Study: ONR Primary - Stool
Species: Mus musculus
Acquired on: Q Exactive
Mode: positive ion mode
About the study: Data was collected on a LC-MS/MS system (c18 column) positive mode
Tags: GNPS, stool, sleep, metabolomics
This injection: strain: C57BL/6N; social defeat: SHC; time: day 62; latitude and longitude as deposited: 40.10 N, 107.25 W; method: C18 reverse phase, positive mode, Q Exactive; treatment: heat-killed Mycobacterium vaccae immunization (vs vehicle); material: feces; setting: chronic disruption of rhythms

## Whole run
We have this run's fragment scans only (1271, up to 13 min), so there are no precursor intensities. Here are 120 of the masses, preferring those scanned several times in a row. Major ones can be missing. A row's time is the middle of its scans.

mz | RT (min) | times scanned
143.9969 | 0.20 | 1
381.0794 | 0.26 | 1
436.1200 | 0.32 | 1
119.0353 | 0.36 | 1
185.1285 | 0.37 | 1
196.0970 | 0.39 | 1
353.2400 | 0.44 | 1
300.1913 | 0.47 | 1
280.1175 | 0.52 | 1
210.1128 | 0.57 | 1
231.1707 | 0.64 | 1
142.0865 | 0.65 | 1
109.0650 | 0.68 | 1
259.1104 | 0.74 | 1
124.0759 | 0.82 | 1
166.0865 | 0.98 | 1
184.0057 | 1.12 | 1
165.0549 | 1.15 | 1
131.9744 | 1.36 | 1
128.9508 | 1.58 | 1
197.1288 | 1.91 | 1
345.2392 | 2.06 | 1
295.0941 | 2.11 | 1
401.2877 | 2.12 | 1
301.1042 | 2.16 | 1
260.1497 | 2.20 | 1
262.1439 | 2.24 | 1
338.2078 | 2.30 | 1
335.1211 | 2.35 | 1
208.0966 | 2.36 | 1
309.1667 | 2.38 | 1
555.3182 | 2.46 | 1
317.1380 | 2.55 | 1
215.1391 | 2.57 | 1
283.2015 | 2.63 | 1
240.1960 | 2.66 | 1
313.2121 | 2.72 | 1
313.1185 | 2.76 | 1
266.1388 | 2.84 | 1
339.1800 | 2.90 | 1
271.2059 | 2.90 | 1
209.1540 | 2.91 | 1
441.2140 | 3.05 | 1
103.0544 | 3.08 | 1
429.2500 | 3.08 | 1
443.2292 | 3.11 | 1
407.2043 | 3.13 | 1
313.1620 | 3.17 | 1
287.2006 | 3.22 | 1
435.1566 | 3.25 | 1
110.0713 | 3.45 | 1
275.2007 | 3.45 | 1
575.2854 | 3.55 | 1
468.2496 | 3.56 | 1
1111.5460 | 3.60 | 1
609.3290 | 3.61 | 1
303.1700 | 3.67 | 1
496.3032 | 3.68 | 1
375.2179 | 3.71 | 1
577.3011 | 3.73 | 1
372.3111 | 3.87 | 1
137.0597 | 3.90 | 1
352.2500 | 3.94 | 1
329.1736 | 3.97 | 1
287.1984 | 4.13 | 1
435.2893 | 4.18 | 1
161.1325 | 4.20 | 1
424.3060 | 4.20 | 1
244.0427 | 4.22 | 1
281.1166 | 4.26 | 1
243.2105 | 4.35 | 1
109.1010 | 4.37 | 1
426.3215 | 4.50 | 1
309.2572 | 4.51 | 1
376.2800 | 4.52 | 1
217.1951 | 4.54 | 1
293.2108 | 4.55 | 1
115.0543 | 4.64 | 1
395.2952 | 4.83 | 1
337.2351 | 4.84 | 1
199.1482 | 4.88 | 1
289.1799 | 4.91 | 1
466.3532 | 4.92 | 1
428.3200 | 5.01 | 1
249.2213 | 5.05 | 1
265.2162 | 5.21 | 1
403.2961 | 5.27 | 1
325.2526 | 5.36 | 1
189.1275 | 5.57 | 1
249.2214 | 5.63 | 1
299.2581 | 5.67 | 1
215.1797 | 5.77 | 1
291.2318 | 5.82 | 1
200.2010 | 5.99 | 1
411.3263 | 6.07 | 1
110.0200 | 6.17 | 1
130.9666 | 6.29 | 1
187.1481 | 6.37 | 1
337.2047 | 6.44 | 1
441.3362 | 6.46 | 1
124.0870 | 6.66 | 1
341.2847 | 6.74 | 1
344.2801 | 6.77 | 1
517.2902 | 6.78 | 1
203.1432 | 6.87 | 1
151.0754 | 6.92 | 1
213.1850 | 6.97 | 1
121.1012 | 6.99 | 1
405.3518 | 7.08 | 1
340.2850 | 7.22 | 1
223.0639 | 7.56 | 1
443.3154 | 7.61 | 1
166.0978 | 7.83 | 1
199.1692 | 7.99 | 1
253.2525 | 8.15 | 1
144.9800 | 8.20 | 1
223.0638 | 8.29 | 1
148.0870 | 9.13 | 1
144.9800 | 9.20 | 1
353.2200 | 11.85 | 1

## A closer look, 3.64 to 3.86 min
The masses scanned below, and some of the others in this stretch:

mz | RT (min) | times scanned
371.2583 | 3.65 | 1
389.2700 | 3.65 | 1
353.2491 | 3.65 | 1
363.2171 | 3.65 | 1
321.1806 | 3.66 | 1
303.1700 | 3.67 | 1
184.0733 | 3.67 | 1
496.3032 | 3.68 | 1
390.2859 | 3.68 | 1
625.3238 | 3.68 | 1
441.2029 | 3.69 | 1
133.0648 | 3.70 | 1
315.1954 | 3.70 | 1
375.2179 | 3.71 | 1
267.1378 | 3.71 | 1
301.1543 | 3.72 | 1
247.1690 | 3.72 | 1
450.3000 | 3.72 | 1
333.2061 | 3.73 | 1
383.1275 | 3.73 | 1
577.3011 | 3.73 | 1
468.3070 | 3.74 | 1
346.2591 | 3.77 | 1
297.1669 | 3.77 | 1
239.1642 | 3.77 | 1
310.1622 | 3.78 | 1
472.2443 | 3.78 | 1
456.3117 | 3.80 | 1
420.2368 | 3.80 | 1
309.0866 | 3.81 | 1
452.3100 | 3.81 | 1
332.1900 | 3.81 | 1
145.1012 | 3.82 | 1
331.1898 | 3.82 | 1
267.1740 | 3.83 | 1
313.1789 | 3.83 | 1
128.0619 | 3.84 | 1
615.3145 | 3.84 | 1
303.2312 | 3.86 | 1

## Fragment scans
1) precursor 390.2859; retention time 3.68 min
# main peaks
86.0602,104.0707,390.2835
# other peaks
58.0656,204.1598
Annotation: Best ion formula, uncertain: C20H40NO6+. This ion alone may not settle the call. Confidence 0.56.
Annotated peaks: 204.1598: C10H22NO3+; 390.2835: precursor

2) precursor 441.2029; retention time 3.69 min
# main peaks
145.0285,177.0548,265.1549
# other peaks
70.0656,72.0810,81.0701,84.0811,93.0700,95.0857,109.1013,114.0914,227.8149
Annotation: C24H28N2O6, seen as [M+H]+; assigned to Diferuloyl putrescine, COc1cc(C=CC(=O)NCCCCNC(=O)C=Cc2ccc(O)c(OC)c2)ccc1O. Confidence 0.92.
Annotated peaks: 70.0656: C4H8N+; 72.0810: C4H10N+; 81.0701: C6H9+; 84.0811: C5H10N+; 93.0700: C7H9+; 95.0857: C7H11+; 109.1013: C8H13+; 114.0914: C6H12NO+; 145.0285: C9H5O2+; 177.0548: C10H9O3+ feruloyl acylium; 265.1549: C14H21N2O3+ (*NCCCCNC(=O)C=Cc1ccc(O)c(OC)c1)
Chance of each structure for C24H28N2O6 [M+H]+: Diferuloyl putrescine, COc1cc(C=CC(=O)NCCCCNC(=O)C=Cc2ccc(O)c(OC)c2)ccc1O 0.92; none of these 0.08

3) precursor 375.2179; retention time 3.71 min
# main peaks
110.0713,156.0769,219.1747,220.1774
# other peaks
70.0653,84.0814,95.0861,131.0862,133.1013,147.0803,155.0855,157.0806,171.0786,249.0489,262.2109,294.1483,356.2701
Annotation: Fragments with one fitting formula: 156.0769 C6H10N3O2+, 155.0855 C12H11+, 133.1013 C10H13+, 131.0862 C10H11+, 110.0713 C5H8N3+, 95.0861 C7H11+. Commonly read as 110.0713 (histidine immonium), though other structures fit.

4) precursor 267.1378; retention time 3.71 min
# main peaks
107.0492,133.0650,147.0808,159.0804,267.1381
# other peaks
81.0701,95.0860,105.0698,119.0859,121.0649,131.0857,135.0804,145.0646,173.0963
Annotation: C18H19O2+; most likely C18H18O2 as [M+H]+. No structure assigned. Confidence 0.78.
Annotated peaks: 81.0701: C6H9+; 107.0492: C7H7O+; 121.0649: C8H9O+; 133.0650: C9H9O+; 147.0808: C10H11O+; 159.0804: C11H11O+; 173.0963: C12H13O+; 267.1381: precursor
Chance of each structure for C18H18O2 [M+H]+: 4b,5,6,10b,11,12-hexahydrochrysene-2,8-diol, Oc1ccc2c(c1)CCC1c3ccc(O)cc3CCC21 0.08; Oc1ccc2c(c1)CCC1(C2)Cc2ccc(O)cc2C1 0.05; Oc1ccc2c(c1)CC1(CC2)Cc2ccc(O)cc2C1 0.04; none of these 0.83

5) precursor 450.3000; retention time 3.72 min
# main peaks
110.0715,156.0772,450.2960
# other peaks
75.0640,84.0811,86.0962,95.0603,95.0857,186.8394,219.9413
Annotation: Fragments with one fitting formula: 156.0772 C6H10N3O2+, 110.0715 C5H8N3+, 95.0857 C7H11+, 84.0811 C5H10N+. Commonly read as 110.0715 (histidine immonium), though other structures fit.

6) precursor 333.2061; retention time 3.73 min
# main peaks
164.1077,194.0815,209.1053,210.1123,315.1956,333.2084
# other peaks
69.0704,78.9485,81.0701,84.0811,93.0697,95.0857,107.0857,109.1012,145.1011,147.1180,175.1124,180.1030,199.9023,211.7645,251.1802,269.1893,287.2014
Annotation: Best ion formula, uncertain: C20H29O4+. Some main peaks are unassigned, so the spectrum may be mixed.

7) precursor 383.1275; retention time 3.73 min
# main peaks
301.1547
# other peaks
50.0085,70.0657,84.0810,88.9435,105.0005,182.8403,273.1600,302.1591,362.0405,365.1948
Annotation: Tentative formulas, best first: C17H23N2O6S+, score 0.57. Top candidate: [M+H]+ of C17H22N2O6S. Assuming C17H23N2O6S+: fragments: 301.1547 C17H21N2O3+, 273.1600 C16H21N2O2+, 84.0810 C5H10N+.

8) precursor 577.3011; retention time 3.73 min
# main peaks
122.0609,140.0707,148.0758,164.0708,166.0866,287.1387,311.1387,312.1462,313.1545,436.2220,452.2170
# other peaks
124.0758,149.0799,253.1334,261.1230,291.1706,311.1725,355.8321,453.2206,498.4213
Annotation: Best ion formula, uncertain: C32H41N4O6+. Confidence 0.56.
Annotated peaks: 122.0609: C7H8NO+; 124.0758: C7H10NO+; 140.0707: C7H10NO2+; 148.0758: C9H10NO+; 164.0708: C9H10NO2+; 166.0866: C9H12NO2+; 261.1230: C14H17N2O3+; 287.1387: C16H19N2O3+; 291.1706: C16H23N2O3+; 311.1387: C18H19N2O3+; 311.1725: C14H23N4O4+; 312.1462: C18H20N2O3+•; 313.1545: C18H21N2O3+; 452.2170: C25H30N3O5+

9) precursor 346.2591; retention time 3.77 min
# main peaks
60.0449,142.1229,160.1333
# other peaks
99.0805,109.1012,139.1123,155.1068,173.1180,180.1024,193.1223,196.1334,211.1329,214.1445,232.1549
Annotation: Tentative formulas, best first: C18H36NO5+, score 0.83. Assuming C18H36NO5+: fragment formulas: 232.1549 C11H22NO4+, 214.1445 C11H20NO3+, 173.1180 C9H17O3+, 160.1333 C8H18NO2+, 142.1229 C8H16NO+, 99.0805 C6H11O+, 60.0449 C2H6NO+.

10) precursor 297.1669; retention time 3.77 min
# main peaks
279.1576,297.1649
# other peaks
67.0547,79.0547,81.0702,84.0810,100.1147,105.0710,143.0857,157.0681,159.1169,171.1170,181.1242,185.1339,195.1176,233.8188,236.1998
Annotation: Precursor loses H2O to 279.1576. Fragments with one fitting formula: 171.1170 C13H15+, 159.1169 C12H15+, 143.0857 C11H11+, 84.0810 C5H10N+, 81.0702 C6H9+, 79.0547 C6H7+, 67.0547 C5H7+. Commonly read as 84.0810 (lysine or pipecolate immonium), though other structures fit.

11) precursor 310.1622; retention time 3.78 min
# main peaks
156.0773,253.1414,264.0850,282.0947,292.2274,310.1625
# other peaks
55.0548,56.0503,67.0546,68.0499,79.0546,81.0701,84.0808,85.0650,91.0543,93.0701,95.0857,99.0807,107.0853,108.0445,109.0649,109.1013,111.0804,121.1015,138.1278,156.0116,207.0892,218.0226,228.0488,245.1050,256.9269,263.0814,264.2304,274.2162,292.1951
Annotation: Fragments with one fitting formula: 138.1278 C9H16N+, 109.1013 C8H13+, 108.0445 C6H6NO+, 99.0807 C6H11O+, 95.0857 C7H11+, 93.0701 C7H9+, 81.0701 C6H9+, 67.0546 C5H7+.

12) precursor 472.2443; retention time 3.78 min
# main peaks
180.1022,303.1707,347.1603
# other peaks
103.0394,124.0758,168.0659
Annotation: Tentative formulas, best first: C25H34N3O6+, score 0.57. Top candidate: [M+H]+ of C25H33N3O6. Assuming C25H34N3O6+: fragment formulas: 347.1603 C18H23N2O5+, 303.1707 C17H23N2O3+, 180.1022 C10H14NO2+.

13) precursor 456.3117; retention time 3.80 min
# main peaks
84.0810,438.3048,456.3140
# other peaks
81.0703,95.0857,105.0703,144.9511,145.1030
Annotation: Best ion formula, uncertain: C28H42NO4+. A better scan would help confirm this. Confidence 0.70.
Annotated peaks: 81.0703: C6H9+; 84.0810: C5H10N+; 95.0857: C7H11+; 105.0703: C8H9+; 456.3140: precursor
Chance of each structure for C28H41NO4 [M+H]+: CC=C(C)C=C(C)C(O)C(C)C=C(C)C=CCC(C)=CCc1[nH]c(OC)c(OC)c(=O)c1C 0.14; none of these 0.86

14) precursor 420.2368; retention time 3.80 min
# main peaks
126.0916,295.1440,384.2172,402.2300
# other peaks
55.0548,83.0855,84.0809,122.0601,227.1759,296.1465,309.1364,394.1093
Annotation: Precursor loses 2 H2O to 384.2172. Fragments with one fitting formula: 126.0916 C7H12NO+, 84.0809 C5H10N+.

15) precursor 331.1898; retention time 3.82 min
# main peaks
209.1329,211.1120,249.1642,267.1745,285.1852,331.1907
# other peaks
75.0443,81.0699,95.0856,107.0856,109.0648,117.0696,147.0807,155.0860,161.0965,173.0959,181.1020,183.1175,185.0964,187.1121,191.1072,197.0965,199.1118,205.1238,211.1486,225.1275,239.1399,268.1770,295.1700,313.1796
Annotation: Tentatively 15-Hydroxy-7-oxodehydroabietic acid, CC(C)(O)c1ccc2c(c1)C(=O)CC1C(C)(C(=O)O)CCCC21C or a related isomer (C20H26O4, [M+H]+). Confidence 0.67. Class: Prenol lipids.
Annotated peaks: 95.0856: C7H11+; 107.0856: C8H11+; 173.0959: C12H13O+; 183.1175: C14H15+; 187.1121: C13H15O+; 197.0965: C14H13O+; 199.1118: C14H15O+; 209.1329: C16H17+; 211.1120: C15H15O+; 211.1486: C16H19+; 225.1275: C16H17O+; 249.1642: C19H21+; 267.1745: C19H23O+; 285.1852: C19H25O2+; 313.1796: C20H25O3+; 331.1907: precursor
Chance of each structure for C20H26O4 [M+H]+: 15-Hydroxy-7-oxodehydroabietic acid, CC(C)(O)c1ccc2c(c1)C(=O)CC1C(C)(C(=O)O)CCCC21C 0.24; C=C(CO)c1ccc2c(c1)C(O)CC1C(C)(C(=O)O)CCCC21C 0.12; none of these 0.64

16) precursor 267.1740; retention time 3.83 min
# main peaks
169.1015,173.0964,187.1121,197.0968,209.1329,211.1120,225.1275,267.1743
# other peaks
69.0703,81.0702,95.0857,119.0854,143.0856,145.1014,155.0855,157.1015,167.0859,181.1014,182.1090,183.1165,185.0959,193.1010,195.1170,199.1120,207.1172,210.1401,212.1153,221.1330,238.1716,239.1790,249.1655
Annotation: Composition C19H23O+; not identified further. Confidence 0.99.
Annotated peaks: 81.0702: C6H9+; 95.0857: C7H11+; 145.1014: C11H13+; 155.0855: C12H11+; 167.0859: C13H11+; 169.1015: C13H13+; 173.0964: C12H13O+; 181.1014: C14H13+; 183.1165: C14H15+; 185.0959: C13H13O+; 187.1121: C13H15O+; 193.1010: C15H13+; 195.1170: C15H15+; 197.0968: C14H13O+; 199.1120: C14H15O+; 207.1172: C16H15+; 209.1329: C16H17+; 211.1120: C15H15O+; 225.1275: C16H17O+; 267.1743: precursor

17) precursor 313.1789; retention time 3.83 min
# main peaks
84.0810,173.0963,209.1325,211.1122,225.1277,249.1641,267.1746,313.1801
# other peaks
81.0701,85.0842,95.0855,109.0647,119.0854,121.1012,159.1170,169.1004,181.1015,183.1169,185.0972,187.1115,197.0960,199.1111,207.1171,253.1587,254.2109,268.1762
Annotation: Comes out with scan 15, and the two masses fit one molecule, C20H26O4, as [M+H]+ there and [M+H-H2O]+ here. Going by this scan only: Precursor loses CH2O2 to 267.1746, CH2O2 + H2O to 249.1641. Fragments with one fitting formula: 84.0810 C5H10N+.

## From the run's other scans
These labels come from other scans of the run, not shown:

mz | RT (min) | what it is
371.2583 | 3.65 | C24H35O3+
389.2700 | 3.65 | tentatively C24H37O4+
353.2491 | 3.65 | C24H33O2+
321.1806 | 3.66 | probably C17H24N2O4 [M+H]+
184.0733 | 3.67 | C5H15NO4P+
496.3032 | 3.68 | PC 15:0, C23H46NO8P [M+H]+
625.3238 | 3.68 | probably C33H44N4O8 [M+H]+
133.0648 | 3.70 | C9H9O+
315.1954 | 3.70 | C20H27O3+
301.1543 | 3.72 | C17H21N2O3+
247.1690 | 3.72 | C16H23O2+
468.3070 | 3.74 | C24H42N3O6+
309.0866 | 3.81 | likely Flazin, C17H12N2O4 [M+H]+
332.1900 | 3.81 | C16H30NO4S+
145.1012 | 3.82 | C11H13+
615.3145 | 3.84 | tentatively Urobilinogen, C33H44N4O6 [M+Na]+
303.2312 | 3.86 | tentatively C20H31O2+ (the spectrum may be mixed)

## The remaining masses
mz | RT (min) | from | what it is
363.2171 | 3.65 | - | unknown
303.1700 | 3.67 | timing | probably [M+H-H2O]+ of the molecule that gives 321.1806 (C17H24N2O4)
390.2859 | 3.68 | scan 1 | tentatively C20H40NO6+
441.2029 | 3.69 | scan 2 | Diferuloyl putrescine, C24H28N2O6 [M+H]+
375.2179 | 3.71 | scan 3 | unknown
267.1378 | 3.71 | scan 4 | probably C18H18O2 [M+H]+
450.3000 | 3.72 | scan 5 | unknown
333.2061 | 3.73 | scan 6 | tentatively C20H29O4+ (the spectrum may be mixed)
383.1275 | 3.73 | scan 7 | unknown
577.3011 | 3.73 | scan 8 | tentatively C32H41N4O6+
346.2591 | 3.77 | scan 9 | unknown
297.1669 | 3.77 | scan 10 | unknown
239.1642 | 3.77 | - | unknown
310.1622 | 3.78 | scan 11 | unknown
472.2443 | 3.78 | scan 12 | unknown
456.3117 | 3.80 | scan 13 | tentatively C28H42NO4+
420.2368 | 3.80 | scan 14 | unknown
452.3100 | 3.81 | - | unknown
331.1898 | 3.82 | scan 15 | tentatively 15-Hydroxy-7-oxodehydroabietic acid or an isomer, C20H26O4 [M+H]+
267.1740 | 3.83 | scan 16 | C19H23O+
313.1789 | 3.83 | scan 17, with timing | probably [M+H-H2O]+ of the molecule that gives 331.1898 (tentatively 15-Hydroxy-7-oxodehydroabietic acid or an isomer)
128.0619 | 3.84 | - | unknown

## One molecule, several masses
- At 3.66 min, 2 masses probably come from one molecule, C17H24N2O4: 321.1806 [M+H]+ and 303.1700 [M+H-H2O]+.
- At 3.82 min, 2 masses probably come from one molecule, tentatively 15-Hydroxy-7-oxodehydroabietic acid or an isomer (C20H26O4): 331.1898 [M+H]+ and 313.1789 [M+H-H2O]+.